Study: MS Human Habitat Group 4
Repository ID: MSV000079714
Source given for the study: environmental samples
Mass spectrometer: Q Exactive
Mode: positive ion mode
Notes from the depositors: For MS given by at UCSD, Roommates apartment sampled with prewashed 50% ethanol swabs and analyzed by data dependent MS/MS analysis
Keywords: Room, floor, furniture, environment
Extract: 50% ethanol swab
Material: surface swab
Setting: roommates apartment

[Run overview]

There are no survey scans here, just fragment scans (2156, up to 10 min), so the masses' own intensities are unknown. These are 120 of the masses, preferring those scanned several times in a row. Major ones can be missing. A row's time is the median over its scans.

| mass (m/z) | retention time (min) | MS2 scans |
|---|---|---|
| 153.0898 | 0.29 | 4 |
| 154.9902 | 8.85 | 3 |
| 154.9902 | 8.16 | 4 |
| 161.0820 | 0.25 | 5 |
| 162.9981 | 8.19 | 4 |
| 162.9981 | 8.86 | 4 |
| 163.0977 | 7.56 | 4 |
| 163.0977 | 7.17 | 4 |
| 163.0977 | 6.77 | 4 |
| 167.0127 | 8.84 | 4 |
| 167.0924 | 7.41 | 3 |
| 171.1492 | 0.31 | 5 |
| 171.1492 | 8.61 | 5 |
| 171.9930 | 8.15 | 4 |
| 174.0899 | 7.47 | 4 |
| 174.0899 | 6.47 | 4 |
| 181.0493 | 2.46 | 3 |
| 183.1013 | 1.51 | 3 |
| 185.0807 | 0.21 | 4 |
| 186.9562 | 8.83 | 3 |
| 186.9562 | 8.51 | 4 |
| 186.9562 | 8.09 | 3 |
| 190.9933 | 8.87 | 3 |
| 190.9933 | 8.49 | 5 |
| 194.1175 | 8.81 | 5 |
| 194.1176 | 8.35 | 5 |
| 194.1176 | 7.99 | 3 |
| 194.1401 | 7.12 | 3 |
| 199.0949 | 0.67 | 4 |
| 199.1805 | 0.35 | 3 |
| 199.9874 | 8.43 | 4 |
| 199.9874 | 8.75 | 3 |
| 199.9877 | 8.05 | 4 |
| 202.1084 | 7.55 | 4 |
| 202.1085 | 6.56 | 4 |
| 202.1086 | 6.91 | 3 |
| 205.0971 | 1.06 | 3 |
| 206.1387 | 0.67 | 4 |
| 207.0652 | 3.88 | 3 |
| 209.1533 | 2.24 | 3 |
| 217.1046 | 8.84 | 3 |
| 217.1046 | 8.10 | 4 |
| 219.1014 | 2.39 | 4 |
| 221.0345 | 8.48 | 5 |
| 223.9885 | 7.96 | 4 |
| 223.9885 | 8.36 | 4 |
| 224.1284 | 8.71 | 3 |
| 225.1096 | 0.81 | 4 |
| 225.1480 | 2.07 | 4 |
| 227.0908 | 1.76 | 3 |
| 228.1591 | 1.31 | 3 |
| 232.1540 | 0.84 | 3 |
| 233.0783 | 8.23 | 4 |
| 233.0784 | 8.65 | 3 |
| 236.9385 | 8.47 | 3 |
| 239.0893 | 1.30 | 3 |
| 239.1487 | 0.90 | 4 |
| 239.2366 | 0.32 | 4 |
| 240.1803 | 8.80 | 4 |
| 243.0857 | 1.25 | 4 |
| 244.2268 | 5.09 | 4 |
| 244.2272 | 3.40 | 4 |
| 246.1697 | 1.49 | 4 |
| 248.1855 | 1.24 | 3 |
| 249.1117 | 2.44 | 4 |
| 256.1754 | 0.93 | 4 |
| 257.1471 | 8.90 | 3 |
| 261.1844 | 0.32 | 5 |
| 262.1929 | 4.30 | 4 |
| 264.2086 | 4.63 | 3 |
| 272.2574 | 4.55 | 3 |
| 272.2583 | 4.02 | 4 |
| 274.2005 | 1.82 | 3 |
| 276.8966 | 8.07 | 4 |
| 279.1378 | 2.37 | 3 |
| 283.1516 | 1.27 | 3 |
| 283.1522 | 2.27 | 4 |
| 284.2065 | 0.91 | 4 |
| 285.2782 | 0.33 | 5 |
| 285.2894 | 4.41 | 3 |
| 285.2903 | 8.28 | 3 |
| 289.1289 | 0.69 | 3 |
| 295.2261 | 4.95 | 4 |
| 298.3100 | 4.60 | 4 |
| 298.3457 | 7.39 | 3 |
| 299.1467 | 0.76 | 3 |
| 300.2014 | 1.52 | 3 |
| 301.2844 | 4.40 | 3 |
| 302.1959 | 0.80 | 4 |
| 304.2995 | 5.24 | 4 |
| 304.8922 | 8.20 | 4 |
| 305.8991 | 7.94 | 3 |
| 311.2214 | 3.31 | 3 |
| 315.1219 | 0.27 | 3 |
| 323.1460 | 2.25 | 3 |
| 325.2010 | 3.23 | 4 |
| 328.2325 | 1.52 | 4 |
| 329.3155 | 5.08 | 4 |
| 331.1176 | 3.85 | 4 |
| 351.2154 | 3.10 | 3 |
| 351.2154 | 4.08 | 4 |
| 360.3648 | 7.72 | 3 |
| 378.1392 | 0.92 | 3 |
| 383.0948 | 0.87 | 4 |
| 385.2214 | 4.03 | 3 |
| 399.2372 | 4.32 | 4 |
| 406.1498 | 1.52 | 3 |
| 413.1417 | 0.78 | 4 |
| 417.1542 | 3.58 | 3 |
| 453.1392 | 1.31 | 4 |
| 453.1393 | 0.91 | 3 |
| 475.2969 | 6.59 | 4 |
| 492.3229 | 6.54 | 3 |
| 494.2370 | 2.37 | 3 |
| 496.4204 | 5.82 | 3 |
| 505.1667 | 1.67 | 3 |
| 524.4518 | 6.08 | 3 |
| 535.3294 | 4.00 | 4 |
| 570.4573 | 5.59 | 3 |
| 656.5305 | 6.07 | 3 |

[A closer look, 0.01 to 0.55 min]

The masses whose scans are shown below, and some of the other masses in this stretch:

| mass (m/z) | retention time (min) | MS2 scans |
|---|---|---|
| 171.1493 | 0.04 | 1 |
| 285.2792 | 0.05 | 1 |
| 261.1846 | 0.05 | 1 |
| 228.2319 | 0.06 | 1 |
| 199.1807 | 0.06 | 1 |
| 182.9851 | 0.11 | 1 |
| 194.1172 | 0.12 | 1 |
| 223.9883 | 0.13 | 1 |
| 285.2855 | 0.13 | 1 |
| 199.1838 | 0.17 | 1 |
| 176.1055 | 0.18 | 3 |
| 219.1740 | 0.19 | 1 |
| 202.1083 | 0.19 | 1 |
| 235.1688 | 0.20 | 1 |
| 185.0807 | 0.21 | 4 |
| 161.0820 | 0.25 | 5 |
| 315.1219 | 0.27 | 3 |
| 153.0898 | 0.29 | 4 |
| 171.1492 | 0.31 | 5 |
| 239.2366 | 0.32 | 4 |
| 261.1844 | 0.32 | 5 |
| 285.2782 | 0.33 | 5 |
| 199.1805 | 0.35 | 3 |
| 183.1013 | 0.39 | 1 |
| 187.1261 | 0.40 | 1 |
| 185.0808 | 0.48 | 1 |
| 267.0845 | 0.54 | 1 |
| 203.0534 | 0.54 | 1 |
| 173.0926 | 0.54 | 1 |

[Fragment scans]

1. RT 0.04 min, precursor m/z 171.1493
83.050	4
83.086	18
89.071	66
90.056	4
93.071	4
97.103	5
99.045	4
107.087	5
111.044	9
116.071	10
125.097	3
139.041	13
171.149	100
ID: C9H19N2O+; most likely C9H18N2O as [M+H]+. No structure assigned.
Ranked candidates for C9H18N2O [M+H]+:
  3-Cyclohexyl-1,1-dimethylurea, CN(C)C(=O)NC1CCCCC1: 0.25
  1-Cyclohexyl-3-ethylurea, CCNC(=O)NC1CCCCC1: 0.05
  none of these: 0.70
Fragment ions:
  m/z 83.086 C6H11+ (C3H8N2O lost)
  m/z 89.071 C3H9N2O+ (C6H10 lost)
  m/z 171.149 C9H19N2O+ (precursor)

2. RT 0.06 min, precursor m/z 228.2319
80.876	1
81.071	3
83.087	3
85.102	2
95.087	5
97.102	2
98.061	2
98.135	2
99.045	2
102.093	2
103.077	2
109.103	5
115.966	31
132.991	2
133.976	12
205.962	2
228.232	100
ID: Ion formula C14H30NO+; adduct and structure open. This scan alone may not settle the call.

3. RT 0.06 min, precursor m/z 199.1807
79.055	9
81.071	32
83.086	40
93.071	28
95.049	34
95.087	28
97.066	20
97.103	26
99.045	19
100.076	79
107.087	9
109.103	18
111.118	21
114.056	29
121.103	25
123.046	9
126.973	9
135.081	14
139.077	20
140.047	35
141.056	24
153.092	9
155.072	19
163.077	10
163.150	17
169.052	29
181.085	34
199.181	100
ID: Tentative composition C11H23N2O+. This scan alone may not settle the call.

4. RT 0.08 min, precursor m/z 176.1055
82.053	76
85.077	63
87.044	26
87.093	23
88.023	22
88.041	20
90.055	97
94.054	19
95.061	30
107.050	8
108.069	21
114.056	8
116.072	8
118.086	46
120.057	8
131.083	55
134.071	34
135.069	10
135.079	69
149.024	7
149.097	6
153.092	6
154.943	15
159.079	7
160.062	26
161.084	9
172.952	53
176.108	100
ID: Mass differences fit CH3NO to 131.083. By mass alone: 134.071 C7H8N3+.

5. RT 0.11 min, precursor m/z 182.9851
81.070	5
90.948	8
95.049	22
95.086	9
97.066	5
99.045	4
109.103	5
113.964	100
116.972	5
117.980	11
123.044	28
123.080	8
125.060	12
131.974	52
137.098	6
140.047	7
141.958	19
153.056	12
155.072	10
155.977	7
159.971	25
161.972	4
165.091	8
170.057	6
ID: Probably not a sample metabolite as such: iron adduct ion, FeC5H7N2O2+.

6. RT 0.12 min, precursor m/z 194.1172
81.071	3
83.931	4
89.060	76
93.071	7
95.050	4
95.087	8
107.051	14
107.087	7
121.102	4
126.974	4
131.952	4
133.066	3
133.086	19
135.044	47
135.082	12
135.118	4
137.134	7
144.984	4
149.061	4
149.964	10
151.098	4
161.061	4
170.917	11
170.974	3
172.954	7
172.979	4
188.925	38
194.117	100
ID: Ion formula C11H16NO2+; adduct and structure open. This scan alone may not settle the call.
Fragment ions:
  m/z 135.044 C8H7O2+ (C3H9N lost)
  m/z 135.118 C10H15+ (CHNO2 lost)
  m/z 194.117 C11H16NO2+ (precursor)

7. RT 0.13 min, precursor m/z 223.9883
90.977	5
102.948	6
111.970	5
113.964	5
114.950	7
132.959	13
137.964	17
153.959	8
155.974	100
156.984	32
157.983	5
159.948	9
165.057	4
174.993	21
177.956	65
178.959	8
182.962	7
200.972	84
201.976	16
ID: Reads as inorganic or metal-containing ion.

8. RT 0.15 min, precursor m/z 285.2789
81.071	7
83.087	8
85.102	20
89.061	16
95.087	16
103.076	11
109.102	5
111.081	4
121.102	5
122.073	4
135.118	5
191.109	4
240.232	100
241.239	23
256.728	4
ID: Ion formula C18H37O2+; adduct and structure open. Some main peaks are unassigned, so the spectrum may be mixed.

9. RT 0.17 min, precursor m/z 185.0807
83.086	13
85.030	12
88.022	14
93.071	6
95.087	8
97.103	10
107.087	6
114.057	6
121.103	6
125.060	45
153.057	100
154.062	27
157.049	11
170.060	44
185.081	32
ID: C9H13O4+; most likely C9H12O4 as [M+H]+. No structure assigned. Some main peaks are unassigned, so the spectrum may be mixed.

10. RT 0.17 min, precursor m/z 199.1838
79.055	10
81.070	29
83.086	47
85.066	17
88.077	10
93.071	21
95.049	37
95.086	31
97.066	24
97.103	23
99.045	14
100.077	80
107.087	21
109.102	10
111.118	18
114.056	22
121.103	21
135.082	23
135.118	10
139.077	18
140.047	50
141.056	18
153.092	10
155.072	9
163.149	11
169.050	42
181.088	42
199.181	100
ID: Not annotated.

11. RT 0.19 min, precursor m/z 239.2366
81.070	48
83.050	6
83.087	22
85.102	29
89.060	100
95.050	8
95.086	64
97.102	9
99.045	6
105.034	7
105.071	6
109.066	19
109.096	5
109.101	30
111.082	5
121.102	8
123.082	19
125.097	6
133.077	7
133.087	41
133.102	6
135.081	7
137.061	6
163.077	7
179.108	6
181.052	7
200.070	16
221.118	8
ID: Ion formula C16H31O+; adduct and structure open. This scan alone may not settle the call.

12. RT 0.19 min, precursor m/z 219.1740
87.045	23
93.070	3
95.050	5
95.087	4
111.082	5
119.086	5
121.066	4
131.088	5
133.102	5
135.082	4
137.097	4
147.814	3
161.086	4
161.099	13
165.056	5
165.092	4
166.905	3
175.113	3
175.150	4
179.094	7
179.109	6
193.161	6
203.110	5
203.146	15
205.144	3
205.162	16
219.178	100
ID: By mass alone: 93.070 C7H9+.

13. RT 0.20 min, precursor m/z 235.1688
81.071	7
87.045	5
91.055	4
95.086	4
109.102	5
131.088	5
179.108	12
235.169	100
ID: C15H23O2+; most likely C15H22O2 as [M+H]+. No structure assigned.

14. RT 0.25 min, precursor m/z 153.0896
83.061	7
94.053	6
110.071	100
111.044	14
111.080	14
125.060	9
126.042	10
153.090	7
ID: C9H13O2+; most likely C9H12O2 as [M+H]+. No structure assigned.

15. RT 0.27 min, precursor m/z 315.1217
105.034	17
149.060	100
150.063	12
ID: Likely Diethylene glycol dibenzoate, O=C(OCCOCCOC(=O)c1ccccc1)c1ccccc1 or a close isomer (C18H18O5, [M+H]+).
Ranked candidates for C18H18O5 [M+H]+:
  Diethylene glycol dibenzoate, O=C(OCCOCCOC(=O)c1ccccc1)c1ccccc1: 0.42
  none of these: 0.58
Fragment ions:
  m/z 105.034 C7H5O+
  m/z 149.060 C9H9O2+ (C9H10O3 lost)

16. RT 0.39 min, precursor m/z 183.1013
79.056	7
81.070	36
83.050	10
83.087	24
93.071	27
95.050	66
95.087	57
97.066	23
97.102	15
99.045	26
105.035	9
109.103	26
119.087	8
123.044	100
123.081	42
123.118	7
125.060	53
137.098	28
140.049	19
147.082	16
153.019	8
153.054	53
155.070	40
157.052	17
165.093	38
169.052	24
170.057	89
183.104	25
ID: Tentative composition C10H15O3+. This spectrum alone may not be enough to confirm it.

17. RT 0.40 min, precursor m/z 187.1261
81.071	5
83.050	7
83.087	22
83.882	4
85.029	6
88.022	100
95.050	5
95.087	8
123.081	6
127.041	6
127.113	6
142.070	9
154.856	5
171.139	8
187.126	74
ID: [M+H]+ of C9H18N2S, probably 3-cyclohexyl-1,1-dimethylthiourea, CN(C)C(=S)NC1CCCCC1. This scan alone may not settle the call.
Ranked candidates for C9H18N2S [M+H]+:
  3-cyclohexyl-1,1-dimethylthiourea, CN(C)C(=S)NC1CCCCC1: 0.71
  none of these: 0.29
Fragment ions:
  m/z 88.022 C3H6NS+ (C6H13N lost)
  m/z 187.126 C9H19N2S+ (precursor)

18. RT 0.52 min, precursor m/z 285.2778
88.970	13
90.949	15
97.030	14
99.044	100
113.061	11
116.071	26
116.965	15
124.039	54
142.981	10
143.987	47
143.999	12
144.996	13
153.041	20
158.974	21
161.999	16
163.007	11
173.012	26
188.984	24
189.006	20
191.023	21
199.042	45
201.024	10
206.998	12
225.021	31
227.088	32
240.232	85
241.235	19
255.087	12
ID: Tentative composition C18H37O2+. This scan alone may not settle the call. Some main peaks are unassigned, so the spectrum may be mixed.

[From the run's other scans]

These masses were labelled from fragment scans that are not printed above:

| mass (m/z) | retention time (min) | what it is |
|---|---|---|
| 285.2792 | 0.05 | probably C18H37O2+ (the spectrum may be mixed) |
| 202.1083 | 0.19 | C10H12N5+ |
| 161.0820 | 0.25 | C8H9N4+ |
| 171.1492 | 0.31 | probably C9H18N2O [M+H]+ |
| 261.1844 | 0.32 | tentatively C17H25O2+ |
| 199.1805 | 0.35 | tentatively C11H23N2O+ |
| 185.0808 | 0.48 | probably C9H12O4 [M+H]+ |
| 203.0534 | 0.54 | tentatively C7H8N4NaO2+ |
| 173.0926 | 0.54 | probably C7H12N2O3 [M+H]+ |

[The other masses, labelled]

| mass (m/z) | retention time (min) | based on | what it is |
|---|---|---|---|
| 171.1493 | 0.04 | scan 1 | probably C9H18N2O [M+H]+ |
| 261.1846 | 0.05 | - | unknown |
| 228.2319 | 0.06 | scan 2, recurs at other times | probably C14H30NO+ (perhaps background, or a peak's tail) |
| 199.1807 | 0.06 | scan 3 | tentatively C11H23N2O+ |
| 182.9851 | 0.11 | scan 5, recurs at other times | probably an iron adduct ion (perhaps background, or a peak's tail) |
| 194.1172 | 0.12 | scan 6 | probably C11H16NO2+ |
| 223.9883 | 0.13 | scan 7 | probably an inorganic or metal-containing ion |
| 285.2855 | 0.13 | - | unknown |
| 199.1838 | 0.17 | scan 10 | unknown |
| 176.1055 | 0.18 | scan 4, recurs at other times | unknown (perhaps background, or a peak's tail) |
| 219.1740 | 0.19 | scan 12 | unknown |
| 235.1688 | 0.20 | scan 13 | probably C15H22O2 [M+H]+ |
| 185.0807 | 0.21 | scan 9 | probably C9H12O4 [M+H]+ (the spectrum may be mixed) |
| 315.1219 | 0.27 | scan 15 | likely Diethylene glycol dibenzoate or an isomer, C18H18O5 [M+H]+, usually a lab contaminant |
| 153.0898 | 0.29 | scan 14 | probably C9H12O2 [M+H]+ |
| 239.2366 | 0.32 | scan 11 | probably C16H31O+ |
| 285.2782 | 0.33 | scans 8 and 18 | probably C18H37O2+ (the spectrum may be mixed) |
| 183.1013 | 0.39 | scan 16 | tentatively C10H15O3+ |
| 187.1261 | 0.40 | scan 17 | likely 3-cyclohexyl-1,1-dimethylthiourea, C9H18N2S [M+H]+ |
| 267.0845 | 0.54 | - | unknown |